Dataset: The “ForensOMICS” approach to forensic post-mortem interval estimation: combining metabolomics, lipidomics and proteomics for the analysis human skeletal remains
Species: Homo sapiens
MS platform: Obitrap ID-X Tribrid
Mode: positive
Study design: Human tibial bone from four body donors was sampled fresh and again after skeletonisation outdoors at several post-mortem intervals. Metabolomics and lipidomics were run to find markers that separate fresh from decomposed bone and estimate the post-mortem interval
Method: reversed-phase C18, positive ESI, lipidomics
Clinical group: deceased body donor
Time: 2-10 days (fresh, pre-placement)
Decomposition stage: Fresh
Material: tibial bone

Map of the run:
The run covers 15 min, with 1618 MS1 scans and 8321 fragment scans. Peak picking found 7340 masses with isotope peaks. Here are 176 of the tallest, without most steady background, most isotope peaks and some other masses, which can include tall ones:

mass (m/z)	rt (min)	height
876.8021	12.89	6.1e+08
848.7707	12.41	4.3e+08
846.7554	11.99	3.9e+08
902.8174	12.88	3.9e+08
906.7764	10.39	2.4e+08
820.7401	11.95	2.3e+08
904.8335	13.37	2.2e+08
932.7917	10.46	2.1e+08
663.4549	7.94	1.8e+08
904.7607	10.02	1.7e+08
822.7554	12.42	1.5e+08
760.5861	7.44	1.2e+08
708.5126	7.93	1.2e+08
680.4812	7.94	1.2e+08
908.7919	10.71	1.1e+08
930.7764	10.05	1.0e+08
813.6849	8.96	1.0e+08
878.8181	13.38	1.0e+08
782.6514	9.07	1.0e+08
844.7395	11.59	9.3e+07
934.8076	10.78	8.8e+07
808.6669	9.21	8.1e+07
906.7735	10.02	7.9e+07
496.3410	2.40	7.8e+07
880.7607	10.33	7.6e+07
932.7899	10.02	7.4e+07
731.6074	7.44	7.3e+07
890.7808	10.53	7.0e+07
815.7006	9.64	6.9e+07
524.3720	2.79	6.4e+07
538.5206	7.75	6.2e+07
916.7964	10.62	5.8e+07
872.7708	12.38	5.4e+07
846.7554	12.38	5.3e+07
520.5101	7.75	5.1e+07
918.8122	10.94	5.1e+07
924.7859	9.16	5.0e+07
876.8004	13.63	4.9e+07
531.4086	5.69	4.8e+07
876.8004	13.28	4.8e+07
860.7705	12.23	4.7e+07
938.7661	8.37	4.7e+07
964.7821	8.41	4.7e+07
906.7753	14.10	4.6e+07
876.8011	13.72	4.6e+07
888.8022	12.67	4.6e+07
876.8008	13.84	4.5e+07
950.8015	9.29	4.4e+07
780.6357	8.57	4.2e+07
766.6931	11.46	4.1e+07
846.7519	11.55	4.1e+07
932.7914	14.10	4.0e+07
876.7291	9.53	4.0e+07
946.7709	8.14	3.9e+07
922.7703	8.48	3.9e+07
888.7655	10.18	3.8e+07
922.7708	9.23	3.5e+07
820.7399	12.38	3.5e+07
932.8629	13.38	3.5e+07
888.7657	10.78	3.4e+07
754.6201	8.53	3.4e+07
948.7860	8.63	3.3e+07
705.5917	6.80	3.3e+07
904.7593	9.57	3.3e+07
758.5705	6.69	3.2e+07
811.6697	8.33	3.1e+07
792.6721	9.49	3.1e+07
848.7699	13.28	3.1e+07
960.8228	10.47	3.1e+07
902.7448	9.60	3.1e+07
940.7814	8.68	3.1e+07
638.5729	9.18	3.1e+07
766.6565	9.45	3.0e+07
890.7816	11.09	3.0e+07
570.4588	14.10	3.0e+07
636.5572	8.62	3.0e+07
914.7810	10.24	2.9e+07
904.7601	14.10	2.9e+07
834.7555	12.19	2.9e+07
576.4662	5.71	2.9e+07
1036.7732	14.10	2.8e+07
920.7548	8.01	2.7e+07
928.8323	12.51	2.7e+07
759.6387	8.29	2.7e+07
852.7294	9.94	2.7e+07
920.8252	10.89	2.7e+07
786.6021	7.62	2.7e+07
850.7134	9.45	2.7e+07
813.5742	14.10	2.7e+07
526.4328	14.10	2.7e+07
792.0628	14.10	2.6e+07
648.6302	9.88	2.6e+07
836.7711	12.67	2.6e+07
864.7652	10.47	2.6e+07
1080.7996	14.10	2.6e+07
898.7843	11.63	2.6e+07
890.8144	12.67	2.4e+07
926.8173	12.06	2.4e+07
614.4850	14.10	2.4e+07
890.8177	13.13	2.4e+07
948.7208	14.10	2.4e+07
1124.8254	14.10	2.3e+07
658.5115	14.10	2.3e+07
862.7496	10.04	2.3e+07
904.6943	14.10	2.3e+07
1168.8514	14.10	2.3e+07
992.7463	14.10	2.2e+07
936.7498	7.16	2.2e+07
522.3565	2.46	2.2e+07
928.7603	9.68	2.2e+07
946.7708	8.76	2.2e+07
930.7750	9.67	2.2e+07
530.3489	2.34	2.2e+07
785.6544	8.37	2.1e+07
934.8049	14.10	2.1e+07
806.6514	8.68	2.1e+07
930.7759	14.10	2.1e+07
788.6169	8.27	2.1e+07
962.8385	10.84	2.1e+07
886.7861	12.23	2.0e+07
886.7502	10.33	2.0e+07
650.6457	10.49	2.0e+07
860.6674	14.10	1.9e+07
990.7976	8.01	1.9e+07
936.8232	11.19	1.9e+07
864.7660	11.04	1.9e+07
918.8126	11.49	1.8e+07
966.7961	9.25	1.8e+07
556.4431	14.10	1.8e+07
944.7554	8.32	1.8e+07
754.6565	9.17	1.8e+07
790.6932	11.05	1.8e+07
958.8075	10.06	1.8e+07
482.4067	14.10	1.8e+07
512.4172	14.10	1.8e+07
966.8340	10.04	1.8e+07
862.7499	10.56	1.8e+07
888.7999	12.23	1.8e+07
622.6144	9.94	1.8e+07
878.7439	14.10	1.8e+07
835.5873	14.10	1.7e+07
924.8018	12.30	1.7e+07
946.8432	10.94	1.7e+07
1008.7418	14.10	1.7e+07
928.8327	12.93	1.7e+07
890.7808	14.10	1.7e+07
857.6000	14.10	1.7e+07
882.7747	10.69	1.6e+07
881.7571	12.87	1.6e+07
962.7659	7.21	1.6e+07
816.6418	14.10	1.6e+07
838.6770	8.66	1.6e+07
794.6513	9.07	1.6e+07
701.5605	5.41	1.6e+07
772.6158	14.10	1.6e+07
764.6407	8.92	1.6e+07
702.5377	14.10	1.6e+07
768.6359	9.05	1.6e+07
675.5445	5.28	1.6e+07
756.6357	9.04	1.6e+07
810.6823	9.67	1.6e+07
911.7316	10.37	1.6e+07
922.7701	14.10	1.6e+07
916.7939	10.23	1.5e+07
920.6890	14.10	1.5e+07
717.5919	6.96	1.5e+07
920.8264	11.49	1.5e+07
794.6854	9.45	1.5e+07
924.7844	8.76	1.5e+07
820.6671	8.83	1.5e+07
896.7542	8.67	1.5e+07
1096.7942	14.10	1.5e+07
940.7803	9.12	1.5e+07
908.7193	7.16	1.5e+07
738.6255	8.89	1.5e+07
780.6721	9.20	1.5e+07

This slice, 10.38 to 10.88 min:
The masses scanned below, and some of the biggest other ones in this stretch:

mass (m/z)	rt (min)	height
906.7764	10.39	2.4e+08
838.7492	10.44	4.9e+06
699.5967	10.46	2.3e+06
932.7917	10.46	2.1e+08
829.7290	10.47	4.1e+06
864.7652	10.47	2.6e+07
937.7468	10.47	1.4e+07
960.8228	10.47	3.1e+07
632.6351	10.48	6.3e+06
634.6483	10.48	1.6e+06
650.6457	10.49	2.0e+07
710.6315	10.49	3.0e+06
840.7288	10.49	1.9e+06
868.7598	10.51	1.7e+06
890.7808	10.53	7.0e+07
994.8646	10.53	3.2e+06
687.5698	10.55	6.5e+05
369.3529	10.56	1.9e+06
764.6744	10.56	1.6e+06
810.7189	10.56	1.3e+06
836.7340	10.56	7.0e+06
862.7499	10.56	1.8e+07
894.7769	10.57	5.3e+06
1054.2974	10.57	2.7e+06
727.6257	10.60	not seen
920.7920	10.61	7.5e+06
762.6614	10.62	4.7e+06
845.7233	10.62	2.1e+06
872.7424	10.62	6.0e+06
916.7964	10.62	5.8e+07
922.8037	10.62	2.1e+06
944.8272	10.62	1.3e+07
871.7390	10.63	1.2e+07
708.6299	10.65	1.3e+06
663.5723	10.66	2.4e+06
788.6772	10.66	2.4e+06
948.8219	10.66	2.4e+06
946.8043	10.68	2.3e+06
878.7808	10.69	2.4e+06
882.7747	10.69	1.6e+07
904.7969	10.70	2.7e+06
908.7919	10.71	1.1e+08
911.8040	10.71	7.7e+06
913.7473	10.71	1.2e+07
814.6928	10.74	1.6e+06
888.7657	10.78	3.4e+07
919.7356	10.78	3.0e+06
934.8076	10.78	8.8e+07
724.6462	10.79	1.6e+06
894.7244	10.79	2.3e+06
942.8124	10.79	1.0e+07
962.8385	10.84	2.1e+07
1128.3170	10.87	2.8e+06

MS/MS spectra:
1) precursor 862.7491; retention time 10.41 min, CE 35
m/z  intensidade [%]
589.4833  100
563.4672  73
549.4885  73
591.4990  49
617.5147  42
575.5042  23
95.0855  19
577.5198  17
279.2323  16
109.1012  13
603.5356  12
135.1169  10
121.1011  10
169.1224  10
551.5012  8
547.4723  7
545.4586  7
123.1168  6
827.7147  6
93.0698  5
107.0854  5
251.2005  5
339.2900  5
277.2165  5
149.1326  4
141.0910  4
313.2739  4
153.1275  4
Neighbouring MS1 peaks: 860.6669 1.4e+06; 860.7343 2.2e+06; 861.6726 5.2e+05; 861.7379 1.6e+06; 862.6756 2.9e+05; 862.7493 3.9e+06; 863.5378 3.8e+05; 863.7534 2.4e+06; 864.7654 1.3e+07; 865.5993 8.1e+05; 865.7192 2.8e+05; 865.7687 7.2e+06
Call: Ion formula probably C53H100NO7+.
Peak assignments:
93.0698: C7H9+
95.0855: C7H11+
107.0854: C8H11+
109.1012: C8H13+
123.1168: C9H15+
141.0910: C8H13O2+
149.1326: C11H17+
153.1275: C10H17O+
169.1224: C10H17O2+
251.2005: C16H27O2+
277.2165: C18H29O2+
279.2323: C18H31O2+
313.2739: C19H37O3+
339.2900: C21H39O3+
545.4586: C35H61O4+
547.4723: C35H63O4+
549.4885: C35H65O4+
551.5012: C35H67O4+
563.4672: C35H63O5+
575.5042: C37H67O4+
577.5198: C37H69O4+
589.4833: C37H65O5+
591.4990: C37H67O5+
603.5356: C39H71O4+
617.5147: C39H69O5+
827.7147: C53H95O6+ (loss of H2O + NH3)

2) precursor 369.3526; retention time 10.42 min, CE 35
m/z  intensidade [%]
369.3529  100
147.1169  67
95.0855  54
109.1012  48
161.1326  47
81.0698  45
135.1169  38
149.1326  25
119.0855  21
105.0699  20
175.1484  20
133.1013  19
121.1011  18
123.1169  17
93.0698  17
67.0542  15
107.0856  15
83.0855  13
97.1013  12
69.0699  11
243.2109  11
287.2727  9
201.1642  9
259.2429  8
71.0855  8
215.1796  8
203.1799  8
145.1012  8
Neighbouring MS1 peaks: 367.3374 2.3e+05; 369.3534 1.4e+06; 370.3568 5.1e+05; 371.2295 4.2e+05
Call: Ion formula C27H45+; adduct and structure open.
Peak assignments:
67.0542: C5H7+
69.0699: C5H9+
71.0855: C5H11+
81.0698: C6H9+
83.0855: C6H11+
93.0698: C7H9+
95.0855: C7H11+
97.1013: C7H13+
105.0699: C8H9+
107.0856: C8H11+
109.1012: C8H13+
119.0855: C9H11+
123.1169: C9H15+
145.1012: C11H13+
147.1169: C11H15+
149.1326: C11H17+
161.1326: C12H17+
175.1484: C13H19+ (loss of C14H26)
201.1642: C15H21+ (loss of C12H24)
203.1799: C15H23+ (loss of C12H22)
215.1796: C16H23+ (loss of C11H22)
243.2109: C18H27+ (loss of C9H18)
259.2429: C19H31+ (loss of C8H14)
287.2727: C21H35+ (loss of C6H10)
369.3529: C27H45+ precursor

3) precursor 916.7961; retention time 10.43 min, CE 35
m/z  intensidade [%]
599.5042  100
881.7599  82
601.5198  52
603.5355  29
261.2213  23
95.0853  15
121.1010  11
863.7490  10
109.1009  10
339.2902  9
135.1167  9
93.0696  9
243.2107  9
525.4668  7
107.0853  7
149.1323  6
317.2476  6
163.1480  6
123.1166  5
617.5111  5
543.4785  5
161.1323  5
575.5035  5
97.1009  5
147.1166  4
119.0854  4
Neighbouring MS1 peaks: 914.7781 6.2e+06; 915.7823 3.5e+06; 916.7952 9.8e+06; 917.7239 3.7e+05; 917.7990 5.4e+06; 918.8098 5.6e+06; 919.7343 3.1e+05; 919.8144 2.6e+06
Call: [M+NH4]+ of C57H102O7. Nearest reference: TG 54:4;O; the fit is partial.
Peak assignments:
97.1009: C7H13+
149.1323: C11H17+
163.1480: C12H19+
243.2107: C18H27+
261.2213: C18H29O+
339.2902: C21H39O3+
599.5042: C39H67O4+
601.5198: C39H69O4+
617.5111: C39H69O5+
863.7490: C57H99O5+ (loss of 2 H2O + NH3)
881.7599: C57H101O6+ (loss of H2O + NH3)

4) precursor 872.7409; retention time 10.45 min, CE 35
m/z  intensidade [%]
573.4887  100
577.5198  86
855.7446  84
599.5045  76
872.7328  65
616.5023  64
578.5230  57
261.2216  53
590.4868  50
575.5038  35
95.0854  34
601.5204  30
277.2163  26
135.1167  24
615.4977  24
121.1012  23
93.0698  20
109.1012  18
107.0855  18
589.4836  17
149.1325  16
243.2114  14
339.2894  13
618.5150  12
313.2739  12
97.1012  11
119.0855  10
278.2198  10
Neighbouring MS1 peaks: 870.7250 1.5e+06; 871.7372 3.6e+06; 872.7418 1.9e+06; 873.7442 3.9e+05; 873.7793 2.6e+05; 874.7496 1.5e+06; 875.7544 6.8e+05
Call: Ion formula probably C55H99O7+.

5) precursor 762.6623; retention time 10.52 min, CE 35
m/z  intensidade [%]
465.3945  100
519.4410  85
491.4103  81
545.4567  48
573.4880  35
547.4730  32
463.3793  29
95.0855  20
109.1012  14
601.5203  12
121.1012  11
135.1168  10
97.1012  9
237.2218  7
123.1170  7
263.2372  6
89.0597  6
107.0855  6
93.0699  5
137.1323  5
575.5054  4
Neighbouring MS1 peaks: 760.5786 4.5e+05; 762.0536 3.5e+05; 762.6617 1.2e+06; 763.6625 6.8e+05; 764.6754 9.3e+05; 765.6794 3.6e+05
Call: Level 3: TG 44:3 | C47H84O6 | [M+NH4]+.
Peak assignments:
93.0699: C7H9+
95.0855: C7H11+
97.1012: C7H13+
107.0855: C8H11+
109.1012: C8H13+
123.1170: C9H15+
137.1323: C10H17+
237.2218: C16H29O+
263.2372: C18H31O+
463.3793: C29H51O4+
465.3945: C29H53O4+
491.4103: C31H55O4+
519.4410: C33H59O4+
545.4567: C35H61O4+
547.4730: C35H63O4+
573.4880: C37H65O4+ (loss of C10H23NO2)
575.5054: C37H67O4+ (loss of C10H21NO2)
601.5203: C39H69O4+ (loss of C8H19NO2)

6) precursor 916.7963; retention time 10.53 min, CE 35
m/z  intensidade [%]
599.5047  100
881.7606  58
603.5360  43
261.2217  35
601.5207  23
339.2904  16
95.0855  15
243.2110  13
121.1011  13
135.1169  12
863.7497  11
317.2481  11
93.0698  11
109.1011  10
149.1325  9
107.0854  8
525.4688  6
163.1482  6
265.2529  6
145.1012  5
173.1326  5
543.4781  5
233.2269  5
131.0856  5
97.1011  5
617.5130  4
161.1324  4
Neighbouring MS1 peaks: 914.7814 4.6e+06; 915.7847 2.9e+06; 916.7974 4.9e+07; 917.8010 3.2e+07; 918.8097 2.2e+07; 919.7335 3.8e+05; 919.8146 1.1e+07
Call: Tentative: TG 54:4;O (C57H102O7, [M+NH4]+).
Peak assignments:
97.1011: C7H13+
145.1012: C11H13+
149.1325: C11H17+
163.1482: C12H19+
233.2269: C17H29+
243.2110: C18H27+
261.2217: C18H29O+
265.2529: C18H33O+
339.2904: C21H39O3+
599.5047: C39H67O4+
601.5207: C39H69O4+
617.5130: C39H69O5+
863.7497: C57H99O5+ (loss of 2 H2O + NH3)
881.7606: C57H101O6+ (loss of H2O + NH3)

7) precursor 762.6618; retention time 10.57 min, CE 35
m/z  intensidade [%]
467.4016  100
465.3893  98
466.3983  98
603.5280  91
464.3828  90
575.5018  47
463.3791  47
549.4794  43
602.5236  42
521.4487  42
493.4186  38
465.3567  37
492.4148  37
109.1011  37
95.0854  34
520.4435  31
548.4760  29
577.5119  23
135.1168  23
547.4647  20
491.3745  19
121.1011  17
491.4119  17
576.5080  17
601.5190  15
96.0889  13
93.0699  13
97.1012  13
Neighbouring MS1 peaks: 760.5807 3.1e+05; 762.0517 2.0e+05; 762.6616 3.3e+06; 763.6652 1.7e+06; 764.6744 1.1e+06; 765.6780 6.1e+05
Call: Level 3: TG 44:3 | C47H84O6 | [M+NH4]+.
Peak assignments:
93.0699: C7H9+
95.0854: C7H11+
97.1012: C7H13+
109.1011: C8H13+
463.3791: C29H51O4+
465.3567: C28H49O5+
491.3745: C30H51O5+
575.5018: C37H67O4+ (loss of C10H21NO2)
601.5190: C39H69O4+ (loss of C8H19NO2)

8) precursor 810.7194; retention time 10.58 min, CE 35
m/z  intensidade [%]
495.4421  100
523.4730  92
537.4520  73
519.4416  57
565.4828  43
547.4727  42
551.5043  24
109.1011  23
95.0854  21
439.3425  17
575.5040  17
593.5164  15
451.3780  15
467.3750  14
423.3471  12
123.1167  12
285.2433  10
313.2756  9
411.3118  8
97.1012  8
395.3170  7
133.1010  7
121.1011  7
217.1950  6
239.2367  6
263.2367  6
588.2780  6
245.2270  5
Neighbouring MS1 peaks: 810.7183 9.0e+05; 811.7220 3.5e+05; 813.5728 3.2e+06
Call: Ion formula probably C49H96NO7+.
Peak assignments:
95.0854: C7H11+
97.1012: C7H13+
109.1011: C8H13+
123.1167: C9H15+
217.1950: C16H25+
239.2367: C16H31O+
245.2270: C18H29+
263.2367: C18H31O+
285.2433: C17H33O3+
395.3170: C24H43O4+
411.3118: C24H43O5+
423.3471: C26H47O4+
439.3425: C26H47O5+
451.3780: C28H51O4+
495.4421: C31H59O4+
523.4730: C33H63O4+
537.4520: C33H61O5+
551.5043: C35H67O4+
565.4828: C35H65O5+

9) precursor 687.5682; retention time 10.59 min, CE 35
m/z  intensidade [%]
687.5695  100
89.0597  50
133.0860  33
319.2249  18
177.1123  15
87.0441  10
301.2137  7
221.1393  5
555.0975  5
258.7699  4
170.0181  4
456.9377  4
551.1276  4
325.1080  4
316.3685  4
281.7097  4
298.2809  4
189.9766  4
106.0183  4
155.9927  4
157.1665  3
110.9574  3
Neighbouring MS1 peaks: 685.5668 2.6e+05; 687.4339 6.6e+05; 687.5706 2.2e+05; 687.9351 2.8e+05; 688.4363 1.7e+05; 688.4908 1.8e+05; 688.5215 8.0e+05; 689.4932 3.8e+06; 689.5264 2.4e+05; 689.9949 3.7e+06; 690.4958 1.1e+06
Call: Ion formula probably C45H76NaO3+. A better scan would help confirm this. The spectrum may be mixed.
Peak assignments:
87.0441: C4H7O2+
301.2137: C18H30NaO2+
319.2249: C18H32NaO3+
687.5695: C45H76NaO3+ precursor

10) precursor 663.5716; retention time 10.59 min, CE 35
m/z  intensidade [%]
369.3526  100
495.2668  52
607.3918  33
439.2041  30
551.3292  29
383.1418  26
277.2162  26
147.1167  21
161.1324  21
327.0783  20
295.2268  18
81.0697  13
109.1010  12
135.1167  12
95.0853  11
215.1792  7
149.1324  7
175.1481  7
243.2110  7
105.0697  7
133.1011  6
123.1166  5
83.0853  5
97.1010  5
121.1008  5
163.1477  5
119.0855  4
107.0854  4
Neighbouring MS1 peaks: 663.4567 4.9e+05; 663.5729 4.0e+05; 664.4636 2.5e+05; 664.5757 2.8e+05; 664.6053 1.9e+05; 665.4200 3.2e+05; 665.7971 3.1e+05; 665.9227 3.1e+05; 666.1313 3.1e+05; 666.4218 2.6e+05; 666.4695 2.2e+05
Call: Likely formula C45H74O3 ([M+H]+, ion C45H75O3+).
Peak assignments:
81.0697: C6H9+
83.0853: C6H11+
95.0853: C7H11+
97.1010: C7H13+
105.0697: C8H9+
107.0854: C8H11+
109.1010: C8H13+
119.0855: C9H11+
123.1166: C9H15+
147.1167: C11H15+
149.1324: C11H17+
161.1324: C12H17+
163.1477: C12H19+
175.1481: C13H19+
215.1792: C16H23+
243.2110: C18H27+
277.2162: C18H29O2+
295.2268: C18H31O3+
369.3526: C27H45+

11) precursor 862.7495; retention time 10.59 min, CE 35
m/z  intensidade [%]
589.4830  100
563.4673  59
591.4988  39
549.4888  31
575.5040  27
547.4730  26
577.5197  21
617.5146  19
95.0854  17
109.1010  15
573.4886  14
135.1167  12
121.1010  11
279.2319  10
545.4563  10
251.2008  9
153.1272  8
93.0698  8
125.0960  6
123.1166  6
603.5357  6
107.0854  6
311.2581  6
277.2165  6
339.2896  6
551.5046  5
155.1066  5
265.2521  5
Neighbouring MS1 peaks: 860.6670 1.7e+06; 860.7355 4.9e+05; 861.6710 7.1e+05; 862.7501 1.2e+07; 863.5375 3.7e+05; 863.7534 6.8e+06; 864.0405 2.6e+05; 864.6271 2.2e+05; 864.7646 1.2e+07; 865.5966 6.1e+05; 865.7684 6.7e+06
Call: Ion formula probably C53H100NO7+.
Peak assignments:
93.0698: C7H9+
95.0854: C7H11+
107.0854: C8H11+
109.1010: C8H13+
123.1166: C9H15+
125.0960: C8H13O+
153.1272: C10H17O+
155.1066: C9H15O2+
251.2008: C16H27O2+
265.2521: C18H33O+
277.2165: C18H29O2+
279.2319: C18H31O2+
311.2581: C19H35O3+
339.2896: C21H39O3+
545.4563: C35H61O4+
547.4730: C35H63O4+
549.4888: C35H65O4+
551.5046: C35H67O4+
563.4673: C35H63O5+
573.4886: C37H65O4+
575.5040: C37H67O4+
577.5197: C37H69O4+
589.4830: C37H65O5+
591.4988: C37H67O5+
603.5357: C39H71O4+
617.5146: C39H69O5+

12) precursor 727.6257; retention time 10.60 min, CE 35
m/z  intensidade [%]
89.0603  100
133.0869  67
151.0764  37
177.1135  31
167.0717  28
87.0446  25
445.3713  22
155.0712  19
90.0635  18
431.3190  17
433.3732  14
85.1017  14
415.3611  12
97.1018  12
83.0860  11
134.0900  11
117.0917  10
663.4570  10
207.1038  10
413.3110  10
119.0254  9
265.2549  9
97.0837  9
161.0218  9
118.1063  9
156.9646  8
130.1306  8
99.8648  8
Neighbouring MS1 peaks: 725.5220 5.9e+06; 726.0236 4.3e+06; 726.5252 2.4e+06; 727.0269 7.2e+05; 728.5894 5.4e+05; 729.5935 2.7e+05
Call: Fragments with one fitting formula: 97.1018 C7H13+, 89.0603 C4H9O2+, 87.0446 C4H7O2+, 85.1017 C6H13+, 83.0860 C6H11+.

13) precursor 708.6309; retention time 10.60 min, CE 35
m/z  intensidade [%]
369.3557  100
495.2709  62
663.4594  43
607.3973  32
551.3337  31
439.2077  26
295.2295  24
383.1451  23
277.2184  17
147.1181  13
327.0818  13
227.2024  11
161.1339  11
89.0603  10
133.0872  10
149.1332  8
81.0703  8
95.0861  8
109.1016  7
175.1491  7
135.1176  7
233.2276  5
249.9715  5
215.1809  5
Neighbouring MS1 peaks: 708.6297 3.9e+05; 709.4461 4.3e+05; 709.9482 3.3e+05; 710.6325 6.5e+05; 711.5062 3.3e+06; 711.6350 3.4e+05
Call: Ion formula probably C47H82NO3+. Much of the strong signal is not assigned to this ion.

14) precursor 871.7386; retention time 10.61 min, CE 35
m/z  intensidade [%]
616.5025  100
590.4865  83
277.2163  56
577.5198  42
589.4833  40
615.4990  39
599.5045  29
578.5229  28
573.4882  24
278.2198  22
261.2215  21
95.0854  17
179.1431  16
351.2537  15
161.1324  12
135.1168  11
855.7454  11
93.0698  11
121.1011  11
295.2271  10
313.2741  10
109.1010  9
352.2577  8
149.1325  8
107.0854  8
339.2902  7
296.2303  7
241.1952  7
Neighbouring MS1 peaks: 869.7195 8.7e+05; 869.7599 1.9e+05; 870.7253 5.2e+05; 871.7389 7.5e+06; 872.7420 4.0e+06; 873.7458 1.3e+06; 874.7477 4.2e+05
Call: Ion formula probably C55H99O7+.
Peak assignments:
93.0698: C7H9+
95.0854: C7H11+
107.0854: C8H11+
109.1010: C8H13+
149.1325: C11H17+
161.1324: C12H17+
179.1431: C12H19O+
241.1952: C18H25+
261.2215: C18H29O+
277.2163: C18H29O2+
295.2271: C18H31O3+
313.2741: C19H37O3+
339.2902: C21H39O3+
351.2537: C21H35O4+
573.4882: C37H65O4+
577.5198: C37H69O4+
589.4833: C37H65O5+
599.5045: C39H67O4+
615.4990: C39H67O5+

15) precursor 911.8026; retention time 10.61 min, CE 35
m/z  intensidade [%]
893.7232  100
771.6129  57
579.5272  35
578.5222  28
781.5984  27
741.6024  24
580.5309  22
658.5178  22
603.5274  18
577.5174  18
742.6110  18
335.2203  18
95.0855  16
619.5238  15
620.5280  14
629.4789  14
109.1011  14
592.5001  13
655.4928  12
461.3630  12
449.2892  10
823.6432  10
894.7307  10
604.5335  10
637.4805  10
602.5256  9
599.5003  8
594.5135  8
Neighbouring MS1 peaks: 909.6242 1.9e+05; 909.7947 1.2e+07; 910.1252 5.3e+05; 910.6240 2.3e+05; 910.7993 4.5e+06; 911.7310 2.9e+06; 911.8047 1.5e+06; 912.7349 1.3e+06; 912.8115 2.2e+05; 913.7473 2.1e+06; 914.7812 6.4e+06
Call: Fragments with one fitting formula: 109.1011 C8H13+, 95.0855 C7H11+. The spectrum may be mixed.

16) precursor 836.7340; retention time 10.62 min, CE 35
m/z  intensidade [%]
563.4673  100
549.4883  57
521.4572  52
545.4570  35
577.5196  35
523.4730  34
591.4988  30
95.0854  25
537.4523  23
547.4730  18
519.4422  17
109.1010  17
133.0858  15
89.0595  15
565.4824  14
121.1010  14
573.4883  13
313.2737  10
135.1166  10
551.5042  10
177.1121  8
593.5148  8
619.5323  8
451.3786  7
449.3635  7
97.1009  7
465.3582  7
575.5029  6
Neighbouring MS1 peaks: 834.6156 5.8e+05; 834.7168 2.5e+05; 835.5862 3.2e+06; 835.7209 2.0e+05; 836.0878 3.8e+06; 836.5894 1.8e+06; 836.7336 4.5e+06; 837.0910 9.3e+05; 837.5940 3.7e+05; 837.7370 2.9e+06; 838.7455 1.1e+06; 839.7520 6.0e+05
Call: Ion formula probably C51H98NO7+. The spectrum may be mixed.
Peak assignments:
95.0854: C7H11+
97.1009: C7H13+
109.1010: C8H13+
313.2737: C19H37O3+
449.3635: C28H49O4+
451.3786: C28H51O4+
465.3582: C28H49O5+
519.4422: C33H59O4+
521.4572: C33H61O4+
523.4730: C33H63O4+
537.4523: C33H61O5+
547.4730: C35H63O4+
549.4883: C35H65O4+
551.5042: C35H67O4+
563.4673: C35H63O5+
565.4824: C35H65O5+
575.5029: C37H67O4+
577.5196: C37H69O4+
591.4988: C37H67O5+
593.5148: C37H69O5+

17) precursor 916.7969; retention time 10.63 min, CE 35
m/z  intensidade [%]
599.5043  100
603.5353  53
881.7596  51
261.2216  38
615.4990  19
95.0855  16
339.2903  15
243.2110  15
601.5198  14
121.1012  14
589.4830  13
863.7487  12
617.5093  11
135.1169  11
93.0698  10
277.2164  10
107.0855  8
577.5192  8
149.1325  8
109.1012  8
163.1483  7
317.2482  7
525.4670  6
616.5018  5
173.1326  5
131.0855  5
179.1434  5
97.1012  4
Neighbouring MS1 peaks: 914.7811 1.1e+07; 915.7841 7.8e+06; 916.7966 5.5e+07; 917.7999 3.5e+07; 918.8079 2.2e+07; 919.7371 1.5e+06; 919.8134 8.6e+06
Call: [M+NH4]+ of C57H102O7. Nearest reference: TG 54:4;O; the fit is partial.
Peak assignments:
97.1012: C7H13+
149.1325: C11H17+
163.1483: C12H19+
243.2110: C18H27+
261.2216: C18H29O+
339.2903: C21H39O3+
589.4830: C37H65O5+
599.5043: C39H67O4+
601.5198: C39H69O4+
863.7487: C57H99O5+ (loss of 2 H2O + NH3)
881.7596: C57H101O6+ (loss of H2O + NH3)

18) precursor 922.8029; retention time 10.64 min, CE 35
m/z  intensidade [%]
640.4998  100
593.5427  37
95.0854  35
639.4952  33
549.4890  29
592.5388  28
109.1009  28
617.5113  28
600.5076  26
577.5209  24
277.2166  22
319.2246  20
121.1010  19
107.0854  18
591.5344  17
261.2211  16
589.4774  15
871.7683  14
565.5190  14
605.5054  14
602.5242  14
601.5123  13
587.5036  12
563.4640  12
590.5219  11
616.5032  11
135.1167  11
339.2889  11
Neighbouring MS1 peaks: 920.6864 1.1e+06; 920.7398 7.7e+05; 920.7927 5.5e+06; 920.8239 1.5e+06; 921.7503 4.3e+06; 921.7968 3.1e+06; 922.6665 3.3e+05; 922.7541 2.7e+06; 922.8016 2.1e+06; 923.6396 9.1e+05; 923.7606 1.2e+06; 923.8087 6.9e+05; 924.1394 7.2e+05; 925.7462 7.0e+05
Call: Ion formula probably C56H106NO8+. What was isolated is the M+2 isotope of that ion. The spectrum may be mixed.

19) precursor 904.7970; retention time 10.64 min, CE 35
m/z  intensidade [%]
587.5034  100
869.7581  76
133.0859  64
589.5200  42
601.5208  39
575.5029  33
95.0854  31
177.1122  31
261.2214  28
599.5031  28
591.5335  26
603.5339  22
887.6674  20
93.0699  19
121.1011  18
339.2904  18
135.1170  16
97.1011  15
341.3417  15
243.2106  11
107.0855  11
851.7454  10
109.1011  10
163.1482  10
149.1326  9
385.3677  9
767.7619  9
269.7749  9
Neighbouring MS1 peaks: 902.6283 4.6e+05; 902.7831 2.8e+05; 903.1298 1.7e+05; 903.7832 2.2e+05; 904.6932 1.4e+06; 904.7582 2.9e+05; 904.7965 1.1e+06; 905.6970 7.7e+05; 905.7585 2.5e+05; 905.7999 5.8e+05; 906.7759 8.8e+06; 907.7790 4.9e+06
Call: Ion formula probably C56H106NO7+. The spectrum may be mixed.
Peak assignments:
93.0699: C7H9+
95.0854: C7H11+
97.1011: C7H13+
107.0855: C8H11+
109.1011: C8H13+
149.1326: C11H17+
163.1482: C12H19+
243.2106: C18H27+
261.2214: C18H29O+
339.2904: C21H39O3+
341.3417: C22H45O2+
385.3677: C24H49O3+
575.5029: C37H67O4+
587.5034: C38H67O4+
589.5200: C38H69O4+
591.5335: C38H71O4+
601.5208: C39H69O4+
603.5339: C39H71O4+
767.7619: C53H99O2+ (loss of C3H7NO5)
851.7454: C56H99O5+ (loss of 2 H2O + NH3)
869.7581: C56H101O6+ (loss of H2O + NH3)

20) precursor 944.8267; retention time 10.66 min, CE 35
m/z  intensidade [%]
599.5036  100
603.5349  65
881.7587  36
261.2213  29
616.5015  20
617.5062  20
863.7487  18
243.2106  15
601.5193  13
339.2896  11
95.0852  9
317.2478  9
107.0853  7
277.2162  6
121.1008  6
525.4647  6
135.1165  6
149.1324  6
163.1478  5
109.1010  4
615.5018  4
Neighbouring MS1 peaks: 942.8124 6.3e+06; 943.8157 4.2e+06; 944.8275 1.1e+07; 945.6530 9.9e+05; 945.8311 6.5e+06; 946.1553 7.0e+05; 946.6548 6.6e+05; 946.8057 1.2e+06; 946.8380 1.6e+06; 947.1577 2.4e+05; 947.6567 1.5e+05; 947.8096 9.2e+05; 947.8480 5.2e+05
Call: Likely formula C59H106O7 ([M+NH4]+, ion C59H110NO7+). Class: Glycerolipids.
Peak assignments:
95.0852: C7H11+
107.0853: C8H11+
109.1010: C8H13+
149.1324: C11H17+
163.1478: C12H19+
243.2106: C18H27+
261.2213: C18H29O+
277.2162: C18H29O2+
317.2478: C21H33O2+
339.2896: C21H39O3+
525.4647: C36H61O2+
599.5036: C39H67O4+
601.5193: C39H69O4+
603.5349: C39H71O4+
863.7487: C57H99O5+
881.7587: C57H101O6+

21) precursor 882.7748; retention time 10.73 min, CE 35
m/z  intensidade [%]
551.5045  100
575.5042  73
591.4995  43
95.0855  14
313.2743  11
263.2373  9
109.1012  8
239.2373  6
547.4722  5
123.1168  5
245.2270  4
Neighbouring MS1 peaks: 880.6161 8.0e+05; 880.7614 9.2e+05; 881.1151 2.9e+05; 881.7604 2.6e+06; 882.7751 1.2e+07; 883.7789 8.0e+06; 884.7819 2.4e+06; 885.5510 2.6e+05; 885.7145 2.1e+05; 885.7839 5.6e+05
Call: C53H100O8, [M+NH4]+: TG 50:1;O2 or an isomer (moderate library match).
Peak assignments:
109.1012: C8H13+
123.1168: C9H15+
245.2270: C18H29+
263.2373: C18H31O+
313.2743: C19H37O3+
551.5045: C35H67O4+

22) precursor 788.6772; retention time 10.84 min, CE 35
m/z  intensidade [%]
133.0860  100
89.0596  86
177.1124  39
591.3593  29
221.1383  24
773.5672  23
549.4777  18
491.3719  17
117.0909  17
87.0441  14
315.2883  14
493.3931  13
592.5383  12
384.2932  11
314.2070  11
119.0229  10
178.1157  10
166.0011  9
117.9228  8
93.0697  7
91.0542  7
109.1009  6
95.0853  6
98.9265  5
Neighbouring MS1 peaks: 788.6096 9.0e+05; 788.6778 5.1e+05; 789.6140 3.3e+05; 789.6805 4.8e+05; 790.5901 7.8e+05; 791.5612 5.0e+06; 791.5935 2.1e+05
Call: Ion formula probably C49H90NO6+. The spectrum may be mixed.
Peak assignments:
87.0441: C4H7O2+
91.0542: C7H7+
93.0697: C7H9+
95.0853: C7H11+
109.1009: C8H13+
117.0909: C6H13O2+
315.2883: C19H39O3+
491.3719: C30H51O5+

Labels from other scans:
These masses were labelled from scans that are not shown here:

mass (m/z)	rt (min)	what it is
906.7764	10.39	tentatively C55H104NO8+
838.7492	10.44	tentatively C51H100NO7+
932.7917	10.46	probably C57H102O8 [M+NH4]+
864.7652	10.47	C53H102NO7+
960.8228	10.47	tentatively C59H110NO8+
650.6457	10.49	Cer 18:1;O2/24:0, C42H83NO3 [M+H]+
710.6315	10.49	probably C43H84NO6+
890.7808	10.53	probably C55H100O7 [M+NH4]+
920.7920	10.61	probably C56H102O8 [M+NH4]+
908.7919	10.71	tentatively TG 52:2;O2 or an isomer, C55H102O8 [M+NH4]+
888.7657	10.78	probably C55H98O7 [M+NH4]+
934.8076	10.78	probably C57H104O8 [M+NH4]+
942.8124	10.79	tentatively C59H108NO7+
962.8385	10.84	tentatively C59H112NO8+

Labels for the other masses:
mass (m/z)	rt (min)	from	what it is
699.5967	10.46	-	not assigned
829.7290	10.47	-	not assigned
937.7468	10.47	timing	probably [M+Na]+ of the molecule that gives 932.7917 (C57H102O8)
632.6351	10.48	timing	probably [M+H-H2O]+ of the molecule that gives 650.6457 (Cer 18:1;O2/24:0)
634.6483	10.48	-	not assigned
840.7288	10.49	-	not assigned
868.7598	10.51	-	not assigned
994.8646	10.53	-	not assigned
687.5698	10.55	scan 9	tentatively C45H76NaO3+ (the spectrum may be mixed)
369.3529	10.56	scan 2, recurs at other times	C27H45+ (perhaps background, or a peak's tail)
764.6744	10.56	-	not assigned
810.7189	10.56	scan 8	tentatively C49H96NO7+
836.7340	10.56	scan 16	tentatively C51H98NO7+ (the spectrum may be mixed)
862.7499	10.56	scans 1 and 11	tentatively C53H100NO7+
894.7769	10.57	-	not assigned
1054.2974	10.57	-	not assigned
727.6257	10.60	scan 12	not assigned
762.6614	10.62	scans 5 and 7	TG 44:3, C47H84O6 [M+NH4]+
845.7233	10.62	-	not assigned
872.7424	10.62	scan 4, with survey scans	probably an isotope peak of 871.7390
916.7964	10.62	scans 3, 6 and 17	tentatively TG 54:4;O or an isomer, C57H102O7 [M+NH4]+
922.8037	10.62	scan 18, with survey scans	probably an isotope peak of 920.7920
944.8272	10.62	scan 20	probably C59H106O7 [M+NH4]+
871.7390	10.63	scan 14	tentatively C55H99O7+
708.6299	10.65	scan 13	tentatively C47H82NO3+ (the spectrum may be mixed)
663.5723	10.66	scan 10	probably C45H74O3 [M+H]+
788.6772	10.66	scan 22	tentatively C49H90NO6+ (the spectrum may be mixed)
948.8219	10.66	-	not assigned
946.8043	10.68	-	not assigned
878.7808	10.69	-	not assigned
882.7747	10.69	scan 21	tentatively TG 50:1;O2 or an isomer, C53H100O8 [M+NH4]+
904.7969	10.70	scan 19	tentatively C56H106NO7+ (the spectrum may be mixed)
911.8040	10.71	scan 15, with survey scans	probably an isotope peak of 908.7919
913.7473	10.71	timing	probably [M+Na]+ of the molecule that gives 908.7919 (tentatively TG 52:2;O2 or an isomer)
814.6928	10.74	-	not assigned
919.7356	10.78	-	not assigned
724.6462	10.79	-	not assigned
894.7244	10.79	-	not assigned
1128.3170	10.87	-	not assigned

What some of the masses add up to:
- At 10.46 min, 2 masses probably come from one molecule, C57H102O8: 932.7917 [M+NH4]+ and 937.7468 [M+Na]+.
- At 10.49 min, 2 masses probably come from one molecule, Cer 18:1;O2/24:0 (C42H83NO3): 650.6457 [M+H]+ and 632.6351 [M+H-H2O]+.
- At 10.71 min, 2 masses probably come from one molecule, tentatively TG 52:2;O2 or an isomer (C55H102O8): 908.7919 [M+NH4]+ and 913.7473 [M+Na]+.